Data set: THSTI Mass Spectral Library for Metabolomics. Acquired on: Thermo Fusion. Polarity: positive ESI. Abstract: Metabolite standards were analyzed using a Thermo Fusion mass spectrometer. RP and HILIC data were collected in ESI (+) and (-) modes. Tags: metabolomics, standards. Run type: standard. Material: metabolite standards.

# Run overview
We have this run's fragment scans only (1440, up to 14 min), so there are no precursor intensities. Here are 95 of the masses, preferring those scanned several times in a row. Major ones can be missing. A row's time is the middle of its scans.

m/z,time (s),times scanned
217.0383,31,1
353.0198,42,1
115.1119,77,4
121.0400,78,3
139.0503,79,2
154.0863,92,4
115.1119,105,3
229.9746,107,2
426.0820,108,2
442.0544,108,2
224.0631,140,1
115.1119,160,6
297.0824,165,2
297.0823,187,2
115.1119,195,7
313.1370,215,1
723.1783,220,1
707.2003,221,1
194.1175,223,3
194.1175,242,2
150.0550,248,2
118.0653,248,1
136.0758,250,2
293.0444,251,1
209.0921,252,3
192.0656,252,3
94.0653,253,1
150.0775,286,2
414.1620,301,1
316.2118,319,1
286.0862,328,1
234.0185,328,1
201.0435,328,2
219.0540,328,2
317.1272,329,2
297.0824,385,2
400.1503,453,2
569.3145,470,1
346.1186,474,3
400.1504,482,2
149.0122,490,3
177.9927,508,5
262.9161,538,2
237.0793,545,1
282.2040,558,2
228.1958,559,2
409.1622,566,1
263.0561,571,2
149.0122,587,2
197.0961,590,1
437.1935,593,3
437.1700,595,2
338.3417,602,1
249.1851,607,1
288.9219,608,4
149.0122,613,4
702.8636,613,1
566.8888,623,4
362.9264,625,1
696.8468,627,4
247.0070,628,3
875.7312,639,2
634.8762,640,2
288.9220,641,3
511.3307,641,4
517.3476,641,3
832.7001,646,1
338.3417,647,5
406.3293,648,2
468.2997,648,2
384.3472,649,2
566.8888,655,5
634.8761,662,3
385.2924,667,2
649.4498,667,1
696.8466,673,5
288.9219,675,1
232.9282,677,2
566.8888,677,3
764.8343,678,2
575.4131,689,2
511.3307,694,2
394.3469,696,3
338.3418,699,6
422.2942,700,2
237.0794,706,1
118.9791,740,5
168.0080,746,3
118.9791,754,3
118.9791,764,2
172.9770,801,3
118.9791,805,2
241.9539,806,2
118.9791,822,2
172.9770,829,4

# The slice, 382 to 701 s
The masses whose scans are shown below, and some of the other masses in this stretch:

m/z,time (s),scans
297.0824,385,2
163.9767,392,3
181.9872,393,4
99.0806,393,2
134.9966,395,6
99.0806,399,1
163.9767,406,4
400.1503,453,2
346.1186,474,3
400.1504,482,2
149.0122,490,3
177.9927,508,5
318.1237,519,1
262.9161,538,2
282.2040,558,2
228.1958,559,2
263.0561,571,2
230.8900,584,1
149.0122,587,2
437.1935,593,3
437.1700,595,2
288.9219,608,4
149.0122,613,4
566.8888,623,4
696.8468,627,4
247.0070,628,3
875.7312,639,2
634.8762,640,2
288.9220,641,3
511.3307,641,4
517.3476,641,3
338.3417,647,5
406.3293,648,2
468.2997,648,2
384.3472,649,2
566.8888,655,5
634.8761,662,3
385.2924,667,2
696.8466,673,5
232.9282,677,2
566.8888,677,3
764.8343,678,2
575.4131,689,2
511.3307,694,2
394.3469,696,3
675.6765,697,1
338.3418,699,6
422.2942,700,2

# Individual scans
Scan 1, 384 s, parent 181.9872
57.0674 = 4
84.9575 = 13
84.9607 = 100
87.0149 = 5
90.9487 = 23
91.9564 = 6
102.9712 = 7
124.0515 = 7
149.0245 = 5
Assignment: Likely inorganic or metal-containing ion. Confidence 0.80.

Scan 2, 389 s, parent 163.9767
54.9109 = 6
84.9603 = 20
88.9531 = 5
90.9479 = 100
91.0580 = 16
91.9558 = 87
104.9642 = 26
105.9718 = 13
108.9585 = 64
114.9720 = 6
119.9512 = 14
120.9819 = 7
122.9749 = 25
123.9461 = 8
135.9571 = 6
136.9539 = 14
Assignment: Likely inorganic or metal-containing ion. Confidence 0.80.

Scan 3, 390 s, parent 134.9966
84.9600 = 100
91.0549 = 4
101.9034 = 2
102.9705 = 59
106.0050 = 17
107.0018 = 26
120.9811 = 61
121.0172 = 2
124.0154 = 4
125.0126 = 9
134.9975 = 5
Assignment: Likely inorganic or metal-containing ion. Confidence 0.80.

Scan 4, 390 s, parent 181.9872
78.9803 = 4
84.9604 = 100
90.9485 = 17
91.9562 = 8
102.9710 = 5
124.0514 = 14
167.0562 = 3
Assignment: Likely inorganic or metal-containing ion. A better scan would help confirm this. Confidence 0.78.

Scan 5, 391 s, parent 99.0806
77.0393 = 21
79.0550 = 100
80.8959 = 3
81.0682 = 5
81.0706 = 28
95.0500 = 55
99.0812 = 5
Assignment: Likely formula C6H10O ([M+H]+, ion C6H11O+).

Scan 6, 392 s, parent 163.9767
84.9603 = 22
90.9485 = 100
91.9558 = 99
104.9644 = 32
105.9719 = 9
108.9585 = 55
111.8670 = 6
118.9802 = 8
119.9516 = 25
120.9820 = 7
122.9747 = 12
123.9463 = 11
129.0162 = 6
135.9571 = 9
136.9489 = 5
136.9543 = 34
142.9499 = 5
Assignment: Likely inorganic or metal-containing ion. Confidence 0.80.

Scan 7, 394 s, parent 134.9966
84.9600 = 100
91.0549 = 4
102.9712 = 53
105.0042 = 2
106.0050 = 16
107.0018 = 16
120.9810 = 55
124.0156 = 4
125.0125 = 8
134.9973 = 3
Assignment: Likely metal adduct ion. Confidence 0.83.

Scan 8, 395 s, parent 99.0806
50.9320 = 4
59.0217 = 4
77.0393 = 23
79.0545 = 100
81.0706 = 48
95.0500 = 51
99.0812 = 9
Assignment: Likely formula C6H10O ([M+H]+, ion C6H11O+).

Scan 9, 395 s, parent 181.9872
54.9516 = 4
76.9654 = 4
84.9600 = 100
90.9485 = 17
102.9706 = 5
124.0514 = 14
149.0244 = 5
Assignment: Likely inorganic or metal-containing ion. A better scan would help confirm this. Confidence 0.78.

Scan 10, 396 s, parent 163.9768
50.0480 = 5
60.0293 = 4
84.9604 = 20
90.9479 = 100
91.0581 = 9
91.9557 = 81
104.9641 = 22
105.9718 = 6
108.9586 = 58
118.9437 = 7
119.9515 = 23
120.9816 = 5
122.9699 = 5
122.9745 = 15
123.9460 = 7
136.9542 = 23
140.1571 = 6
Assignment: Likely inorganic or metal-containing ion. Confidence 0.80.

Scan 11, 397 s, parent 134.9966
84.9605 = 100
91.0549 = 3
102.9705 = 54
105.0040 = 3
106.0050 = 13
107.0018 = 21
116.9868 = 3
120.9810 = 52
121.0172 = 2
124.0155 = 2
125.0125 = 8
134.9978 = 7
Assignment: Probably not a sample metabolite as such: calcium adduct ion, CaC2H7O4+. Confidence 0.91.

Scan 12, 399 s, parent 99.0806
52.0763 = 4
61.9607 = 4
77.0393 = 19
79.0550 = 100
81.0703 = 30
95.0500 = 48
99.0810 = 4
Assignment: Likely formula C6H10O ([M+H]+, ion C6H11O+).

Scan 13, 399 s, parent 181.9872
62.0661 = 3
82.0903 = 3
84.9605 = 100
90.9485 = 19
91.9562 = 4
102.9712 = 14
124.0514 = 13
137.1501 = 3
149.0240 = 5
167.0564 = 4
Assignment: Likely inorganic or metal-containing ion. A better scan would help confirm this. Confidence 0.78.

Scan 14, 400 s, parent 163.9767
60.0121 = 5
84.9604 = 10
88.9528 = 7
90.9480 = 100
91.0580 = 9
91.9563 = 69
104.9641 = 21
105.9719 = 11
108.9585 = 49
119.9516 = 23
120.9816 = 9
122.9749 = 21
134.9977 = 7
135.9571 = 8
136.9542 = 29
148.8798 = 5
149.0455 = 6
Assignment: Likely inorganic or metal-containing ion. Confidence 0.80.

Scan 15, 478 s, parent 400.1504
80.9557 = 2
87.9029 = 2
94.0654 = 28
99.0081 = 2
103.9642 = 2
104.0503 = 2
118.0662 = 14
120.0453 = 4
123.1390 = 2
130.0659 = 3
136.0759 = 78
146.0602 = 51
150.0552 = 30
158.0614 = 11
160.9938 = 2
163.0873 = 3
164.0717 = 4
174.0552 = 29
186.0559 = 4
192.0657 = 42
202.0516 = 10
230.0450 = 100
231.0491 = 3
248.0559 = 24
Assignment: The ion is C20H22N3O6+. Confidence 0.93.
Peaks: 248.0559 C12H10NO5+ | 230.0450 C12H8NO4+ | 192.0657 C10H10NO3+ | 174.0552 C10H8NO2+ | 164.0717 C9H10NO2+ | 150.0552 C8H8NO2+ | 146.0602 C9H8NO+ | 136.0759 C8H10NO+ | 118.0662 C8H8N+ | 94.0654 C6H8N+

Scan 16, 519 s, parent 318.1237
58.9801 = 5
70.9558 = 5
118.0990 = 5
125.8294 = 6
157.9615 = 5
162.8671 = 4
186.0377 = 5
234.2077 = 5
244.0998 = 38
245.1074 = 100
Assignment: Tentative composition C19H16N3O2+. Confidence 0.73.
Peaks: 245.1074 C17H13N2+ | 244.0998 C17H12N2+•

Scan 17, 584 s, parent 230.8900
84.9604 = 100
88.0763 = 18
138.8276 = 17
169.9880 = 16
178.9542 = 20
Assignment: Tentative composition C4HBrNaO5+. Some main peaks are unassigned, so the spectrum may be mixed.

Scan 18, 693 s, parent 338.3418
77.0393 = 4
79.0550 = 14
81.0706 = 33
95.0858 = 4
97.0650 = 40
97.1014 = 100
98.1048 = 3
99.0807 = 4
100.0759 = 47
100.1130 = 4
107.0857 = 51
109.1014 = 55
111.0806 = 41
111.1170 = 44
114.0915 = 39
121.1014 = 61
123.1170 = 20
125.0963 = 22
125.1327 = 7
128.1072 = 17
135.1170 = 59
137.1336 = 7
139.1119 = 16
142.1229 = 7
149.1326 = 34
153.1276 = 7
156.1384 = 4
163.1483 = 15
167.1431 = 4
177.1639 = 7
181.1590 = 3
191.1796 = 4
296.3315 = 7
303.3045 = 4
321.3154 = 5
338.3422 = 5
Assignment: C22H43NO, [M+H]+: FA 22:1 amide or an isomer (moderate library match). Compound class: fatty acid amide.
Peaks: 338.3422 precursor | 296.3315 C20H42N+ | 163.1483 C12H19+ | 149.1326 C11H17+ | 139.1119 C9H15O+ | 135.1170 C10H15+ | 128.1072 C7H14NO+ | 125.0963 C8H13O+ | 123.1170 C9H15+ | 121.1014 C9H13+ | 114.0915 C6H12NO+ | 111.0806 C7H11O+ | 109.1014 C8H13+ | 107.0857 C8H11+ | 100.0759 C5H10NO+ | 97.1014 C7H13+ | 95.0858 C7H11+

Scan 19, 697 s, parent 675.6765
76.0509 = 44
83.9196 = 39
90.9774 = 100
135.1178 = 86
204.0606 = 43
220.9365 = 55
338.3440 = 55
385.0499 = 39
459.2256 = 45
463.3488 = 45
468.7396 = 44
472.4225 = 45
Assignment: Comes out with scan 18, and together they fit one molecule, C22H43NO, as [M+H]+ there and [2M+H]+ here. So this ion is probably C44H87N2O2+.

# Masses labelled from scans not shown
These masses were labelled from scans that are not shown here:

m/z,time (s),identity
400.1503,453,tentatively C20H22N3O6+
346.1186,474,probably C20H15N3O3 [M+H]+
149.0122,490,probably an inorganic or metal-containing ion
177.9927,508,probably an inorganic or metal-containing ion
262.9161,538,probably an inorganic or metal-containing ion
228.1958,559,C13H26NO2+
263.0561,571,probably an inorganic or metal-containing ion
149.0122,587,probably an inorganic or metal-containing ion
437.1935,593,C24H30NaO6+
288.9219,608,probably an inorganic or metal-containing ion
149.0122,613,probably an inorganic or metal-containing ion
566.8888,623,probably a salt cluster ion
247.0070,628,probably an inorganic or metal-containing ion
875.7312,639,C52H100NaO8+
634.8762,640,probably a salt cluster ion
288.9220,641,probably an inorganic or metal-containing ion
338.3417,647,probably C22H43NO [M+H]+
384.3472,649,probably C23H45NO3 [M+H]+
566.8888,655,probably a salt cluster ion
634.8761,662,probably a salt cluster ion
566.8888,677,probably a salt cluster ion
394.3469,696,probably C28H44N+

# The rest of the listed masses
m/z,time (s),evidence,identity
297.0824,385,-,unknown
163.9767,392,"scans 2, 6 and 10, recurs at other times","probably an inorganic or metal-containing ion (perhaps background, or a peak's tail)"
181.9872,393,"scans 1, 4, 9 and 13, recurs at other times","probably an inorganic or metal-containing ion (perhaps background, or a peak's tail)"
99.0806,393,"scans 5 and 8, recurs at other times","probably C6H10O [M+H]+ (perhaps background, or a peak's tail)"
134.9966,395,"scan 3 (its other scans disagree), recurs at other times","probably an inorganic or metal-containing ion (perhaps background, or a peak's tail)"
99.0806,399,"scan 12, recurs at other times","probably C6H10O [M+H]+ (perhaps background, or a peak's tail)"
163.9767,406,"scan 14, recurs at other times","probably an inorganic or metal-containing ion (perhaps background, or a peak's tail)"
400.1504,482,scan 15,C20H22N3O6+
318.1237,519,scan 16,tentatively C19H16N3O2+
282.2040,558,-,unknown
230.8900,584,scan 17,tentatively C4HBrNaO5+ (the spectrum may be mixed)
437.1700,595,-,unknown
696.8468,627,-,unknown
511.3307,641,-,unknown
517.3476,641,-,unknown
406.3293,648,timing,probably [M+Na]+ of the molecule that gives 384.3472 (C23H45NO3)
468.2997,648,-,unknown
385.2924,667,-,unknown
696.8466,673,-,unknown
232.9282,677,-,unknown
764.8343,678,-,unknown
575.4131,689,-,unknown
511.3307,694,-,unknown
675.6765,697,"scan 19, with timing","probably [2M+H]+ of the molecule that gives 338.3418 (tentatively FA 22:1 amide or an isomer), usually a lab contaminant"
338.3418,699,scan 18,"tentatively FA 22:1 amide or an isomer, C22H43NO [M+H]+, usually a lab contaminant"
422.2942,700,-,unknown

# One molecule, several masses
- At 649 s, 2 masses probably come from one molecule, C23H45NO3: 384.3472 [M+H]+ and 406.3293 [M+Na]+.
- At 699 s, 2 masses probably come from one molecule, tentatively FA 22:1 amide or an isomer (C22H43NO), usually a lab contaminant: 338.3418 [M+H]+ and 675.6765 [2M+H]+.